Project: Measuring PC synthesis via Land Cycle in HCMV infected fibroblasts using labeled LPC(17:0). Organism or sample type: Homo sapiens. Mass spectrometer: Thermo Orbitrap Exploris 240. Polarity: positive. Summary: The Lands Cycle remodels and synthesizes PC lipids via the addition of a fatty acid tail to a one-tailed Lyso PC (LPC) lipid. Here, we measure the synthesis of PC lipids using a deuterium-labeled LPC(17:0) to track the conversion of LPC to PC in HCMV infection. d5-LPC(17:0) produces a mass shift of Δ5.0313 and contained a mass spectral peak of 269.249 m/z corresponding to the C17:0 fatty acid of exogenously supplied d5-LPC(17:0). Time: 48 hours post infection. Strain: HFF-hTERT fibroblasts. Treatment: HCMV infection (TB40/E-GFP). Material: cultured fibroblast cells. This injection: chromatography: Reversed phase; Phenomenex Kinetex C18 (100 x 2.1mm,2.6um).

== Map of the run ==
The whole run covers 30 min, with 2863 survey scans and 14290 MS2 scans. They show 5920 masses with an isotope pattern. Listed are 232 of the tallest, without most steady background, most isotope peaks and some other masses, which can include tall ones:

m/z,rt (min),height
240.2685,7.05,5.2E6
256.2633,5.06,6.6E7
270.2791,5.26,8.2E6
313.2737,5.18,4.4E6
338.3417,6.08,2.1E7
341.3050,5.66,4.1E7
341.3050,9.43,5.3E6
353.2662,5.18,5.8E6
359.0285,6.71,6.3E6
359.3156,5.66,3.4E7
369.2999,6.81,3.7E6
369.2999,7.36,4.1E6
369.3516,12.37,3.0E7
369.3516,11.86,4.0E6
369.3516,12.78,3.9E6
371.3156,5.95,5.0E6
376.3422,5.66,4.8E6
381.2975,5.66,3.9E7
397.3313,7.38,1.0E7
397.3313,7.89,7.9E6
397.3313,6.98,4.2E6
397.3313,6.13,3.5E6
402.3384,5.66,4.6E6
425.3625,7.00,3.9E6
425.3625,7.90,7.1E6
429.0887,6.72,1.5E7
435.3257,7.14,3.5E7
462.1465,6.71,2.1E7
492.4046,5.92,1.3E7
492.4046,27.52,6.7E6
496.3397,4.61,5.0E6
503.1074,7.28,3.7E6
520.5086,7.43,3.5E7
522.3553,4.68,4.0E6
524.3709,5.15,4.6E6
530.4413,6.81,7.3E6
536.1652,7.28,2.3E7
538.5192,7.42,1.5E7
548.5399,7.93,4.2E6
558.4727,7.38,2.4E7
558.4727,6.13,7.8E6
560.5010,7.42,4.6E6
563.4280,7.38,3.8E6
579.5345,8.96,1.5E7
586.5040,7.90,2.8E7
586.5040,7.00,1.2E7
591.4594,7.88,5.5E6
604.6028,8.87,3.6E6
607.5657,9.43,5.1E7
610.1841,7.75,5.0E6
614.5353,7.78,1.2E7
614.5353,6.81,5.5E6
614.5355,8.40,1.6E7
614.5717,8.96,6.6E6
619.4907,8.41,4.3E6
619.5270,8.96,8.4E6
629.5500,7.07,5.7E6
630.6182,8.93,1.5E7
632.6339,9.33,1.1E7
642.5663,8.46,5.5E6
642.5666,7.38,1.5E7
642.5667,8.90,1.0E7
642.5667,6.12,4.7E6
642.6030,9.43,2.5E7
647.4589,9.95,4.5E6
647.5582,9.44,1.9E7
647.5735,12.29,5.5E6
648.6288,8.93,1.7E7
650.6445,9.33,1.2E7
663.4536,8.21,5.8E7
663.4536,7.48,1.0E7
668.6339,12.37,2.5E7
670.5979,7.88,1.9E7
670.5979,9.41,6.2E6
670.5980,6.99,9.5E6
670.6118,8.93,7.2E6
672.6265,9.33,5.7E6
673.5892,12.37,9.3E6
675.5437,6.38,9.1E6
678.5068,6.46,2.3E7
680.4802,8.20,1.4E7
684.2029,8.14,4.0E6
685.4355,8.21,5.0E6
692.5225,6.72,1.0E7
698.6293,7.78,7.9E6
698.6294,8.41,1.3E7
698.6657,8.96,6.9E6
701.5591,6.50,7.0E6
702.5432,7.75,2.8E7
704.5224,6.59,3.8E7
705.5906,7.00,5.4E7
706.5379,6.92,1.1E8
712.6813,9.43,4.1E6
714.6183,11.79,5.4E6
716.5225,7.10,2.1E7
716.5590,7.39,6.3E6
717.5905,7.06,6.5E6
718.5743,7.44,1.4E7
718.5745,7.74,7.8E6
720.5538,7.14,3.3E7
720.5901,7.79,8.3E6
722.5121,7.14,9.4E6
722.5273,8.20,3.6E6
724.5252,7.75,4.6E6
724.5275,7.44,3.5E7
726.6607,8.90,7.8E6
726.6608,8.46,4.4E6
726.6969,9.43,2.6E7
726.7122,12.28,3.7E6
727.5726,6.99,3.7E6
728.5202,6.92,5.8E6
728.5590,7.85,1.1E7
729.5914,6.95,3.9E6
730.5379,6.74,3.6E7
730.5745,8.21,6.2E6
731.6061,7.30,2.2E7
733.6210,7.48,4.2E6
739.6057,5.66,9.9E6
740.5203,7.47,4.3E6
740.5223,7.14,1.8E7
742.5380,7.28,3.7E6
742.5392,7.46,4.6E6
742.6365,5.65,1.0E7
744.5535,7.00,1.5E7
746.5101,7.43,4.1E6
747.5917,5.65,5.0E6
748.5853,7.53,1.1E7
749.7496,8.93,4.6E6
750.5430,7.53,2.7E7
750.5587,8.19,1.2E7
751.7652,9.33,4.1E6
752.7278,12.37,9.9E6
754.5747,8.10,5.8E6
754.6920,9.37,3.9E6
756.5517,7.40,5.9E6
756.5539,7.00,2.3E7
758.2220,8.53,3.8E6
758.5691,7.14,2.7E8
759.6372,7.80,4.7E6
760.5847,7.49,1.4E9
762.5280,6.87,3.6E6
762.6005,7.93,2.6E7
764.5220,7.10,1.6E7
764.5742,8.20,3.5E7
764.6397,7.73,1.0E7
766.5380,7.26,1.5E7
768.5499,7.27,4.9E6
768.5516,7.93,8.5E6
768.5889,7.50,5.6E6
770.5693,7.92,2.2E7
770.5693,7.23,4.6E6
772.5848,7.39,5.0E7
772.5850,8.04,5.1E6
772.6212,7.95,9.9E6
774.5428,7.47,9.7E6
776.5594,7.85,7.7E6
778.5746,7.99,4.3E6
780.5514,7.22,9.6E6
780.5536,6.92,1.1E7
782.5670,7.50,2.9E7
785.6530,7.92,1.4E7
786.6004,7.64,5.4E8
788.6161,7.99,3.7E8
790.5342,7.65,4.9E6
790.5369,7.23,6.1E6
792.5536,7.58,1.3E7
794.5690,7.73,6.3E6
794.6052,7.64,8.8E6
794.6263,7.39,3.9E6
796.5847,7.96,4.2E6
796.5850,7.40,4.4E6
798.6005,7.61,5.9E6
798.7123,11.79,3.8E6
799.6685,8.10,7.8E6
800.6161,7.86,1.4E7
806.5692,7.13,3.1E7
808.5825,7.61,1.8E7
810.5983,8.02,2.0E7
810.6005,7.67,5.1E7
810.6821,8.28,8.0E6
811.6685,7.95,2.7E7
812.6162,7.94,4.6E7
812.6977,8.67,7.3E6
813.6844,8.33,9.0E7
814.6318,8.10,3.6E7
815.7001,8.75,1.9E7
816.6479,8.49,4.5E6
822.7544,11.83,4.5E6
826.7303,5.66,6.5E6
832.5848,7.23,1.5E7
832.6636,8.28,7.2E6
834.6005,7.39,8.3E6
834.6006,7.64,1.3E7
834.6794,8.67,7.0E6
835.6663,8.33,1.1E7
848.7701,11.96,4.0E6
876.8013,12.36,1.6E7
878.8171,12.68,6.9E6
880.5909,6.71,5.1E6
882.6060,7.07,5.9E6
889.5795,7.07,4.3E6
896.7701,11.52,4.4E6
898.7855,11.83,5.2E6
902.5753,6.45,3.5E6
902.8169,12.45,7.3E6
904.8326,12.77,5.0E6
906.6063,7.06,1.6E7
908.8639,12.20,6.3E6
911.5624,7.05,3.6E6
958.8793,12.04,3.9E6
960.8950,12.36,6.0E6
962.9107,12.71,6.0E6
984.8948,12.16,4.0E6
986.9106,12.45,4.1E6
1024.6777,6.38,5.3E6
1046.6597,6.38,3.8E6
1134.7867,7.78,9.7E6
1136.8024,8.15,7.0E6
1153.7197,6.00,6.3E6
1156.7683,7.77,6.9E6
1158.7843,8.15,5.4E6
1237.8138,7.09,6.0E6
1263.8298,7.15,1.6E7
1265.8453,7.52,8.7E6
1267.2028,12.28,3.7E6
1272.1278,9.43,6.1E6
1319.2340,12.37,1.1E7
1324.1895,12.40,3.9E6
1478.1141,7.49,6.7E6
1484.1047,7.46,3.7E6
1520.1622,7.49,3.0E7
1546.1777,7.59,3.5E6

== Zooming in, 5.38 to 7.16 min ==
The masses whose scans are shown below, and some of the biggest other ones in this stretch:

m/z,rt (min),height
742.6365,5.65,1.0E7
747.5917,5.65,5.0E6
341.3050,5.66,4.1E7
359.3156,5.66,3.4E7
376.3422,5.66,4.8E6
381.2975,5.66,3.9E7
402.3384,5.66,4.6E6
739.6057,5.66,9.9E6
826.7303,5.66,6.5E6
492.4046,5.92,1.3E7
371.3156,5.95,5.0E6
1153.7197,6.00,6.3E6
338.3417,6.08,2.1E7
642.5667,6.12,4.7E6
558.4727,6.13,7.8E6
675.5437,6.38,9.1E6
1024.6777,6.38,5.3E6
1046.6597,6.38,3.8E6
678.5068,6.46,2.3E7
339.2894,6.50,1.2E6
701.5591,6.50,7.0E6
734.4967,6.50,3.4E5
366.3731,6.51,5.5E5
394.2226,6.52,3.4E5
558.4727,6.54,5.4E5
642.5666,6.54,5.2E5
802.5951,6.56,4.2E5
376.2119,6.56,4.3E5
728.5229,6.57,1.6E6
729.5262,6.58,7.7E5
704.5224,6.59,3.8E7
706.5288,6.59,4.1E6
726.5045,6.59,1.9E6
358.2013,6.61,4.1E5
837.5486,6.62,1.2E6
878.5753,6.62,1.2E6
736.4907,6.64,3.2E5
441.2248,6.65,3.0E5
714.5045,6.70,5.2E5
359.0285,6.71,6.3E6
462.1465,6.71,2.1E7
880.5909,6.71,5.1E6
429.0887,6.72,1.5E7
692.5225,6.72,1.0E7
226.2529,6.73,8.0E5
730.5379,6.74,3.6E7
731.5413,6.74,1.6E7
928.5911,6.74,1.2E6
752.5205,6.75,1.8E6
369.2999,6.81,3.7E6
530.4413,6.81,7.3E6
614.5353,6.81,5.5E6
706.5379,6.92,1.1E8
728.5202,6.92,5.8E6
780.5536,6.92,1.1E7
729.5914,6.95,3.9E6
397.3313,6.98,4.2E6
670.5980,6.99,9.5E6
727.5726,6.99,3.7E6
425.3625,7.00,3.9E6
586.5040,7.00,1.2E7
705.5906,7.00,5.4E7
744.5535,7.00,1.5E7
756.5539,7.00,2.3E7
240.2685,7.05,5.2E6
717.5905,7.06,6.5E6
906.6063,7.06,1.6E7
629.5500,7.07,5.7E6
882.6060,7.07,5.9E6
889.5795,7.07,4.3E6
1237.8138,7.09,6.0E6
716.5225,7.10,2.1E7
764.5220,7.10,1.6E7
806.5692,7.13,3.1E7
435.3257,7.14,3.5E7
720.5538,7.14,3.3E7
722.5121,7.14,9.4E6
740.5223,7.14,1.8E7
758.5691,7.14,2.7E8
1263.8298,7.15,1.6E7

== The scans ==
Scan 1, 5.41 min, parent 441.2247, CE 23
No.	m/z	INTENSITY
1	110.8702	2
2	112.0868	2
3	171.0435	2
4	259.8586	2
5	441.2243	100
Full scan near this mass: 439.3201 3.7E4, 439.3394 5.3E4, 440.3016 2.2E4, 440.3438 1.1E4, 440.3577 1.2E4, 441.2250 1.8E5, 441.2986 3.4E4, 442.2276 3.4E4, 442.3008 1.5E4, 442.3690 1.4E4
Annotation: Ion formula probably C24H34NaO6+. This ion alone may not settle the call.

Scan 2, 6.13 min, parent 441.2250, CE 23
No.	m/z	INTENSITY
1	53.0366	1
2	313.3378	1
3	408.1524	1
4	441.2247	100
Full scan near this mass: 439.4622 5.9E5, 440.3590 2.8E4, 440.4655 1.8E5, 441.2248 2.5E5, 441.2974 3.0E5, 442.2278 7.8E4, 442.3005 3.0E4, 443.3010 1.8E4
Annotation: Ion formula probably C24H34NaO6+. A better scan would help confirm this. The spectrum may be mixed.

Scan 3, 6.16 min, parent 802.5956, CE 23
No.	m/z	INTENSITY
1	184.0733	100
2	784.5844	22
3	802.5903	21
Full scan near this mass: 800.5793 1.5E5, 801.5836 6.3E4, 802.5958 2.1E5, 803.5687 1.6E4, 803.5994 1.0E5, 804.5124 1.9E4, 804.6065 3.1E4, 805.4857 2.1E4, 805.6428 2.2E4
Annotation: [M+H]+ of PC 36:2;O, C44H84NO9P.
Peak formulas, by exact mass:
  802.5903 C44H85NO9P+ precursor
  784.5844 C44H83NO8P+
  184.0733 C5H15NO4P+

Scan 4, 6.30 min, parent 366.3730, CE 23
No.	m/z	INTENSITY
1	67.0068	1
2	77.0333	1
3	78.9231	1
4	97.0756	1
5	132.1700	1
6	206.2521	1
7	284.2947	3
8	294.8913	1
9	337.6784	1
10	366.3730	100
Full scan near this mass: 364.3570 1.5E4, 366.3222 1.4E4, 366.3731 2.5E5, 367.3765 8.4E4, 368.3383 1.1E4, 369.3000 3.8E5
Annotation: Ion formula probably C24H48NO+. A better scan would help confirm this.

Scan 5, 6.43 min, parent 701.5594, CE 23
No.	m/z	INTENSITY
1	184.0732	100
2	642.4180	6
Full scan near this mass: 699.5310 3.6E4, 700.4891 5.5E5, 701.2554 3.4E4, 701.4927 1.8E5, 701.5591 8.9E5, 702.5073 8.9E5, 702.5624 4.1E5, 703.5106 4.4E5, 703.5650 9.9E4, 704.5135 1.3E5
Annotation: [M+H]+ of SM 34:2;O2, C39H77N2O6P.
Peak formulas, by exact mass:
  184.0732 C5H15NO4P+

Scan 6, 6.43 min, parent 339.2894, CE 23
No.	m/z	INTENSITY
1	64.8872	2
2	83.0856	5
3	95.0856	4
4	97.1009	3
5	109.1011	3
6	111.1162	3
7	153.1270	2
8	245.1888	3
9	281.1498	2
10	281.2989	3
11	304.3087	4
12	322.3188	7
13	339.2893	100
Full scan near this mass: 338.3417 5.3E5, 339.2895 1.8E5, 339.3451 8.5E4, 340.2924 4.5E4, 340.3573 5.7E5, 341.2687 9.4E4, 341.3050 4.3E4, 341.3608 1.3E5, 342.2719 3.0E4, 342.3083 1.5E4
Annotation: Ion formula probably C21H39O3+.

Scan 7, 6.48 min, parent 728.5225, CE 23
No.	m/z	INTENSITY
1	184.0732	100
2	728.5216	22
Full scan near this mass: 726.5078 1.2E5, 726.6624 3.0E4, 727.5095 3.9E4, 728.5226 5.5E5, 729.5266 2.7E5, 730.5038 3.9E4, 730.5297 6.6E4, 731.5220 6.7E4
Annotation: C40H75NO8P+; most likely C40H74NO8P as [M+H]+. No structure assigned. Likely class: Glycerophospholipids.
Peak formulas, by exact mass:
  728.5216 C40H75NO8P+ precursor
  184.0732 C5H15NO4P+

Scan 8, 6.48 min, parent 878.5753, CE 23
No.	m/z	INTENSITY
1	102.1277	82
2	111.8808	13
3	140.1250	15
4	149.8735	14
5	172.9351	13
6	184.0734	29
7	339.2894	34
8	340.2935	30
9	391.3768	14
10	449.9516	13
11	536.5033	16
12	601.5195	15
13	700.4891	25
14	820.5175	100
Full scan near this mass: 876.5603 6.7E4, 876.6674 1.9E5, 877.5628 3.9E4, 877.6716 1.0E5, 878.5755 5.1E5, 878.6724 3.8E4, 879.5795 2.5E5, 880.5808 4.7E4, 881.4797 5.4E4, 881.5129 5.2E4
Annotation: Ion formula probably C45H85NO13P+.

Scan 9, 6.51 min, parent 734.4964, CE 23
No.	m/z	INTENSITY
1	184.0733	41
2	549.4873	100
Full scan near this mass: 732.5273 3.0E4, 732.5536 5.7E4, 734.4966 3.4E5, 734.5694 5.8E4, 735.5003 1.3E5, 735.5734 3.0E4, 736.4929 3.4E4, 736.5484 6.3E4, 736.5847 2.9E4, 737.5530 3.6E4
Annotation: Fragments are those of a phosphatidylserine. Mass fits PS 32:1, C38H72NO10P, as [M+H]+. Sum composition; the individual chains are not resolved.
Peak formulas, by exact mass:
  549.4873 C35H65O4+

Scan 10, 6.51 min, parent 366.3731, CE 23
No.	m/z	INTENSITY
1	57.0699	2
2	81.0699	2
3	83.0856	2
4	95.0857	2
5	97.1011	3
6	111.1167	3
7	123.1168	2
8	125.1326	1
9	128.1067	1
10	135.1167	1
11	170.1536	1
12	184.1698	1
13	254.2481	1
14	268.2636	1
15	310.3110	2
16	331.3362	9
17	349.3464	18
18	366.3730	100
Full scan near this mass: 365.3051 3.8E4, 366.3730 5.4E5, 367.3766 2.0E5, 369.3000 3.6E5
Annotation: The ion is C24H48NO+. Likely class: Fatty Acyls.
Peak formulas, by exact mass:
  366.3730 C24H48NO+ precursor
  349.3464 C24H45O+
  331.3362 C24H43+
  310.3110 C20H40NO+
  268.2636 C17H34NO+
  254.2481 C16H32NO+
  184.1698 C11H22NO+
  170.1536 C10H20NO+
  135.1167 C10H15+
  128.1067 C7H14NO+
  125.1326 C9H17+
  123.1168 C9H15+
  111.1167 C8H15+
  97.1011 C7H13+
  95.0857 C7H11+
  83.0856 C6H11+
  81.0699 C6H9+
  57.0699 C4H9+

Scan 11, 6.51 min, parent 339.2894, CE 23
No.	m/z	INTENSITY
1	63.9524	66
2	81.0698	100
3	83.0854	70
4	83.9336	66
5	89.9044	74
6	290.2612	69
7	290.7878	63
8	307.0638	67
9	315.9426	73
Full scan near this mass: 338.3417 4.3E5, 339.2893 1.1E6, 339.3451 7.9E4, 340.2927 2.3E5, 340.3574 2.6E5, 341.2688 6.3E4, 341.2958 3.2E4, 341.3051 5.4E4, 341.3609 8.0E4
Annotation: Ion formula probably C21H39O3+. Much of the strong signal is not assigned to this ion.

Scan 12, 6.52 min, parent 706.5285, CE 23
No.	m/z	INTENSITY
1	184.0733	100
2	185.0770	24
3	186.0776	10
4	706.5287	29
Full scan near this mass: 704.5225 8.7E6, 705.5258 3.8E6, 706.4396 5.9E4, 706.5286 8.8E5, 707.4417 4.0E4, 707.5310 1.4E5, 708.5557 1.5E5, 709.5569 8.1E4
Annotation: Probably PC 30:1, C38H74NO8P, as [M+H]+. What was isolated is the M+2 isotope of that ion.

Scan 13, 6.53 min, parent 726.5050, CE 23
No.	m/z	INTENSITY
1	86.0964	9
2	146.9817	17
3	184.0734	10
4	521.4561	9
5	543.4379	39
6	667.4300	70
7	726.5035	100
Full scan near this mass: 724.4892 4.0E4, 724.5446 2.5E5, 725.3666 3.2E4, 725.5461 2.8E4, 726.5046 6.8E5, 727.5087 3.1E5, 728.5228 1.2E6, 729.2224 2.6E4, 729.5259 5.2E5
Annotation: The ion is C38H74NNaO8P+. Likely class: Glycerophospholipids.
Peak formulas, by exact mass:
  726.5035 C38H74NNaO8P+ precursor
  667.4300 C35H65NaO8P+
  543.4379 C33H60NaO4+
  521.4561 C33H61O4+
  146.9817 C2H5NaO4P+
  86.0964 C5H12N+

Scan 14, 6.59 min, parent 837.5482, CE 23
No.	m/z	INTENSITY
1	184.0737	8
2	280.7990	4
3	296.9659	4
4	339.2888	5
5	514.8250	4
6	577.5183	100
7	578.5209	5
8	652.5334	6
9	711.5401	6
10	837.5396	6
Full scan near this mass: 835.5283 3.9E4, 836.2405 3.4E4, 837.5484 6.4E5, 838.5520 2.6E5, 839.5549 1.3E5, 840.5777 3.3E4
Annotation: C43H82O13P+; most likely C43H81O13P as [M+H]+. No structure assigned. Likely class: Glycerophospholipids.
Peak formulas, by exact mass:
  837.5396 C43H82O13P+ precursor
  711.5401 C41H75O9+
  577.5183 C37H69O4+
  339.2888 C21H39O3+

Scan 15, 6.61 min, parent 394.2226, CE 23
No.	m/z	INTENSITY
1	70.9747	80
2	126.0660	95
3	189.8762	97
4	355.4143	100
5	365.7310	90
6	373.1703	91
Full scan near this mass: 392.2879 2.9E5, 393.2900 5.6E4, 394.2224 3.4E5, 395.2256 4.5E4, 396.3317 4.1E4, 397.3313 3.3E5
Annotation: Ion formula probably C21H32NO6+. A better scan would help confirm this. Much of the strong signal is not assigned to this ion.

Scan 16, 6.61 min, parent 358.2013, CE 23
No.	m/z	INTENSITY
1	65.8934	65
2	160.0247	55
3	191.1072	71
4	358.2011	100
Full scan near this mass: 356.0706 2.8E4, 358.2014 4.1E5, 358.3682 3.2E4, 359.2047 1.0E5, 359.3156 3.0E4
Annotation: Ion formula probably C21H28NO4+.

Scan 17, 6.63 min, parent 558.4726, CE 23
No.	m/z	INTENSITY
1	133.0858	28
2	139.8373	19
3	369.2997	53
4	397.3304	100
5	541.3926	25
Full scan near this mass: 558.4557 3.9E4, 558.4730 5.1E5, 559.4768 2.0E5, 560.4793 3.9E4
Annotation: Ion formula probably C32H64NO6+.
Peak formulas, by exact mass:
  397.3304 C24H45O4+
  369.2997 C22H41O4+

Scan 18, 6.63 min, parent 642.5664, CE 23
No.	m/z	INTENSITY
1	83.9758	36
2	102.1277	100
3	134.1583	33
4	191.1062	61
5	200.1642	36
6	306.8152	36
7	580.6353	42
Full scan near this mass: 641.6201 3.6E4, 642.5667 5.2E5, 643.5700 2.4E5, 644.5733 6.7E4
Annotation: Ion formula probably C38H76NO6+. A better scan would help confirm this.
Peak formulas, by exact mass:
  200.1642 C11H22NO2+
  191.1062 C12H15O2+
  102.1277 C6H16N+

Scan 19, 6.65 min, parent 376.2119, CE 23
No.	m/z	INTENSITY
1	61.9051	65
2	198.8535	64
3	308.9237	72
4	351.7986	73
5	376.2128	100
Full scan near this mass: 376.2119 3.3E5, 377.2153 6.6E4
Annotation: Ion formula probably C21H30NO5+. This ion alone may not settle the call. Much of the strong signal is not assigned to this ion.

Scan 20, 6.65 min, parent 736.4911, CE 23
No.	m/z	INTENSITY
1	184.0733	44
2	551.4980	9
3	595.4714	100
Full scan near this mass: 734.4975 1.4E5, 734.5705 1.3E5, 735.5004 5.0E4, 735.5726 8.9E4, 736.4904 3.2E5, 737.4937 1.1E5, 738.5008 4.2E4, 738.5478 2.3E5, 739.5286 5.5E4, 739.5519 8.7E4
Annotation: The ion is C41H71NO8P+. Likely class: Glycerophospholipids.
Peak formulas, by exact mass:
  595.4714 C39H63O4+
  184.0733 C5H15NO4P+

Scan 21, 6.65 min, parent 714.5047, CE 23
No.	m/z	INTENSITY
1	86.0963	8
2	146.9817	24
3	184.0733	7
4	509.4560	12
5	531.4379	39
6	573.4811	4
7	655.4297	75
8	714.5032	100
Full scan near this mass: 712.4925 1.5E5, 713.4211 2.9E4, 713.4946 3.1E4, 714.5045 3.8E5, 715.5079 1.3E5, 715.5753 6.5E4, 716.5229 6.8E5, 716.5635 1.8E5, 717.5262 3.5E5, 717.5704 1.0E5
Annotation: C37H74NNaO8P+; most likely C37H74NO8P as [M+Na]+. No structure assigned. Likely class: Glycerophospholipids.
Peak formulas, by exact mass:
  714.5032 C37H74NNaO8P+ precursor
  655.4297 C34H65NaO8P+
  531.4379 C32H60NaO4+
  509.4560 C32H61O4+
  146.9817 C2H5NaO4P+
  86.0963 C5H12N+

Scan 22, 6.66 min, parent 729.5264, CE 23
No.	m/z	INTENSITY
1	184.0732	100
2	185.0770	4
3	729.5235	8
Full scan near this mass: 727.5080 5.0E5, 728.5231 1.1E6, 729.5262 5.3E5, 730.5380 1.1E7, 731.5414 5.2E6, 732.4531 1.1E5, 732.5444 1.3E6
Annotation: Probably PC 32:3, C40H74NO8P, as [M+H]+. What was isolated is the M+1 isotope of that ion.

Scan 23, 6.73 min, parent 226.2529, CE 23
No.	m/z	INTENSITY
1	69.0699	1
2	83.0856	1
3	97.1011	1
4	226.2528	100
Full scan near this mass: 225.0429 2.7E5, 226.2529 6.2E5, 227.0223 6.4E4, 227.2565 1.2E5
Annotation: The ion is C15H32N+.
Peak formulas, by exact mass:
  226.2528 C15H32N+ precursor
  97.1011 C7H13+
  83.0856 C6H11+
  69.0699 C5H9+

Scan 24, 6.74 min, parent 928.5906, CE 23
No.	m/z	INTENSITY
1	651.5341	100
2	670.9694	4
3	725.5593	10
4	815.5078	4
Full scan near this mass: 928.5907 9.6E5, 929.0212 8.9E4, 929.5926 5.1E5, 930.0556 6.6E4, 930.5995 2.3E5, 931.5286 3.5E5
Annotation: phosphatidylinositol; PI 40:6; C49H83O13P; [M+NH4]+.
Peak formulas, by exact mass:
  815.5078 C43H76O12P+
  725.5593 C45H75NO6+•
  651.5341 C43H71O4+

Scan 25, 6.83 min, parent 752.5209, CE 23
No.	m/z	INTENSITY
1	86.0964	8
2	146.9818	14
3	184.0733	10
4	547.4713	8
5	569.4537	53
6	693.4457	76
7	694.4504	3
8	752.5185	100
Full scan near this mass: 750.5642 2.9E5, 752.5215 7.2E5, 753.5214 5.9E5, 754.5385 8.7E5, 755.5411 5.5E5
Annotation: C40H76NNaO8P+; most likely C40H76NO8P as [M+Na]+. No structure assigned. Likely class: Glycerophospholipids.
Peak formulas, by exact mass:
  752.5185 C40H76NNaO8P+ precursor
  693.4457 C37H67NaO8P+
  547.4713 C35H63O4+
  146.9818 C2H5NaO4P+
  86.0964 C5H12N+

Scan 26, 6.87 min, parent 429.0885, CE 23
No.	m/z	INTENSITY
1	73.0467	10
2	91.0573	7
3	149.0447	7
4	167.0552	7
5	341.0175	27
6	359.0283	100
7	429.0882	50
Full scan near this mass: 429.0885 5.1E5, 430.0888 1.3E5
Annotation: Likely siloxane background ion. Possibly formed in the source.

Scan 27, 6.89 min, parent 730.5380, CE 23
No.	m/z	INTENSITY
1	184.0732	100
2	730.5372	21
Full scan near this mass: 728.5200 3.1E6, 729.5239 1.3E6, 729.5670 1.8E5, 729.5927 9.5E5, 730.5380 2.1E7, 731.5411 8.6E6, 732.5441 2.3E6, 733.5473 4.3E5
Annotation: Elutes with scan 25, and together they fit one molecule, C40H76NO8P, as [M+Na]+ there and [M+H]+ here. [M+H]+ of PC 32:2, C40H76NO8P. This ion alone may not settle the call.
Peak formulas, by exact mass:
  730.5372 C40H77NO8P+ precursor
  184.0732 C5H15NO4P+

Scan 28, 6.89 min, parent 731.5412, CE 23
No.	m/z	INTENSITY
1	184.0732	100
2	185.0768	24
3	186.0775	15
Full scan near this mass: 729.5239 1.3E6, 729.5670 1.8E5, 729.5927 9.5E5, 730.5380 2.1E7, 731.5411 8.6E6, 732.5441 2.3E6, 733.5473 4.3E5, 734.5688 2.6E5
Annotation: Probably PC 32:2, C40H76NO8P, as [M+H]+. What was isolated is the M+1 isotope of that ion.

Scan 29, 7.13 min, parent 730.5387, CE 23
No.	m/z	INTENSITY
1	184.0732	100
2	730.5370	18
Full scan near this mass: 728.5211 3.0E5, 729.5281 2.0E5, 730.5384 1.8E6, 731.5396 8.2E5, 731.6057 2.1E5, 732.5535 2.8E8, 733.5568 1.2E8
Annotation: This mass peaks at the same time as that of scan 25, and the two masses fit one molecule, C40H76NO8P, as [M+Na]+ there and [M+H]+ here. So this ion is probably C40H77NO8P+.
Peak formulas, by exact mass:
  730.5370 C40H77NO8P+ precursor
  184.0732 C5H15NO4P+

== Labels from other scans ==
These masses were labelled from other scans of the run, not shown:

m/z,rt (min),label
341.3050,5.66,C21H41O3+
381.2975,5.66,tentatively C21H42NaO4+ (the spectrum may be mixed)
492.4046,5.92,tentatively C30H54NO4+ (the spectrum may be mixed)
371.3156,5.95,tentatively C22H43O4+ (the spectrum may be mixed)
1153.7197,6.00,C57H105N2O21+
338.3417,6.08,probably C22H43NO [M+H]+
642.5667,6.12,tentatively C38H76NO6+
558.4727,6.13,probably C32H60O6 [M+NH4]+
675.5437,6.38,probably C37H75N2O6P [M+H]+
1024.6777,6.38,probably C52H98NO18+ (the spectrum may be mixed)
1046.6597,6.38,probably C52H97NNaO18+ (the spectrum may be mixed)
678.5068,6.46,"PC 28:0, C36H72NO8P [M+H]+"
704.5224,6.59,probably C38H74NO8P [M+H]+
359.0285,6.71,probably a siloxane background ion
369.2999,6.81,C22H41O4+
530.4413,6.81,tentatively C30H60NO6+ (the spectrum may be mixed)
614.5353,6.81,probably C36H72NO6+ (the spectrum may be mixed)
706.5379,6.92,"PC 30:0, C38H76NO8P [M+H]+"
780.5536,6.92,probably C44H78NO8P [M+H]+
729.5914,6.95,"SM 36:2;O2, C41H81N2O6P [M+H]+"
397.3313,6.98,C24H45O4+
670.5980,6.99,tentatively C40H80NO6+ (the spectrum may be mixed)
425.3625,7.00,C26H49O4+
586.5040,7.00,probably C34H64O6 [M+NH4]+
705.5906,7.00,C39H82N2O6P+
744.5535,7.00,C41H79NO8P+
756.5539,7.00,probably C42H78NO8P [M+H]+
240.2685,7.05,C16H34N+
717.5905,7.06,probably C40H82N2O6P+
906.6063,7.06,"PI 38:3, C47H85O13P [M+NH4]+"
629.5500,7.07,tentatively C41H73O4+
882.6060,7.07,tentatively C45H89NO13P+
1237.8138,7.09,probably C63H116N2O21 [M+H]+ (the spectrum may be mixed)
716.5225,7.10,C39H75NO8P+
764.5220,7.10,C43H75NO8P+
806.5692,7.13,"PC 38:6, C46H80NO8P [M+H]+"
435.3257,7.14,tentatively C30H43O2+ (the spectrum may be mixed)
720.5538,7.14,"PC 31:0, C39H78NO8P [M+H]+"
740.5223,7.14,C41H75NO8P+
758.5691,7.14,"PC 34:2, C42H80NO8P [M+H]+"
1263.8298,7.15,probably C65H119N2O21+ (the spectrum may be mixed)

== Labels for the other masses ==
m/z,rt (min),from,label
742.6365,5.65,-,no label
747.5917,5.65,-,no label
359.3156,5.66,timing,probably [M+H]+ of the molecule that gives 381.2975 (tentatively C21H42O4)
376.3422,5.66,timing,probably [M+NH4]+ of the molecule that gives 381.2975 (tentatively C21H42O4)
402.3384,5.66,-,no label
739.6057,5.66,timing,probably [2M+Na]+ of the molecule that gives 381.2975 (tentatively C21H42O4)
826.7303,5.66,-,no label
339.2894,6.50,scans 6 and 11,tentatively C21H39O3+
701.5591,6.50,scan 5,"SM 34:2;O2, C39H77N2O6P [M+H]+"
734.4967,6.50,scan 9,"PS 32:1, C38H72NO10P [M+H]+"
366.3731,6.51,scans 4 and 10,tentatively C24H48NO+
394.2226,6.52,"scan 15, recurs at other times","tentatively C21H32NO6+ (the spectrum may be mixed) (perhaps background, or a peak's tail)"
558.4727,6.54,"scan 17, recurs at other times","tentatively C32H64NO6+ (perhaps background, or a peak's tail)"
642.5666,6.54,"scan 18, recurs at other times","tentatively C38H76NO6+ (perhaps background, or a peak's tail)"
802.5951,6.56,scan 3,"PC 36:2;O, C44H84NO9P [M+H]+"
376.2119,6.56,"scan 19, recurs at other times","tentatively C21H30NO5+ (the spectrum may be mixed) (perhaps background, or a peak's tail)"
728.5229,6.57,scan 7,probably C40H74NO8P [M+H]+
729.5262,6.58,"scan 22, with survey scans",probably an isotope peak of 728.5229
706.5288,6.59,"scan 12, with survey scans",probably an isotope peak of 704.5224
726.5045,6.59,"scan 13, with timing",probably [M+Na]+ of the molecule that gives 704.5224 (C38H74NO8P)
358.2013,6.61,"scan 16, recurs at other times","tentatively C21H28NO4+ (perhaps background, or a peak's tail)"
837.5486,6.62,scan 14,probably C43H81O13P [M+H]+
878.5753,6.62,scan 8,tentatively C45H85NO13P+
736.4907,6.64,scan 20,C41H71NO8P+
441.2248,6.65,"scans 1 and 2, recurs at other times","tentatively C24H34NaO6+ (perhaps background, or a peak's tail)"
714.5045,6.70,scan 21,probably C37H74NO8P [M+Na]+
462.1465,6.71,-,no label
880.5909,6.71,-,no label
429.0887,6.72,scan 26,probably a siloxane background ion
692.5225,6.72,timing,probably [M+H]+ of the molecule that gives 714.5045 (C37H74NO8P)
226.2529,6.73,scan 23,C15H32N+
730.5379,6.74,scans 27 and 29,"likely PC 32:2, C40H76NO8P [M+H]+"
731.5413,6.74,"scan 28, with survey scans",probably an isotope peak of 730.5379
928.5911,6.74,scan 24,"PI 40:6, C49H83O13P [M+NH4]+"
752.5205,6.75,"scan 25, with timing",probably [M+Na]+ of the molecule that gives 730.5379 (likely PC 32:2)
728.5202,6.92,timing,probably [M+Na]+ of the molecule that gives 706.5379 (PC 30:0)
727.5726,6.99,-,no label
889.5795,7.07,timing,probably [M+H]+ of the molecule that gives 906.6063 (PI 38:3)
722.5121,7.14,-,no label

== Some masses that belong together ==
- At 5.66 min, 4 masses probably come from one molecule, C21H42O4: 381.2975 [M+Na]+, 359.3156 [M+H]+, 376.3422 [M+NH4]+ and 739.6057 [2M+Na]+.
- At 6.59 min, 2 masses probably come from one molecule, C38H74NO8P: 704.5224 [M+H]+ and 726.5045 [M+Na]+.
- At 6.70 min, 2 masses probably come from one molecule, C37H74NO8P: 714.5045 [M+Na]+ and 692.5225 [M+H]+.
- At 6.74 min, 2 masses probably come from one molecule, likely PC 32:2 (C40H76NO8P): 730.5379 [M+H]+ and 752.5205 [M+Na]+.
- At 6.92 min, 2 masses probably come from one molecule, PC 30:0 (C38H76NO8P): 706.5379 [M+H]+ and 728.5202 [M+Na]+.
- At 7.06 min, 2 masses probably come from one molecule, PI 38:3 (C47H85O13P): 906.6063 [M+NH4]+ and 889.5795 [M+H]+.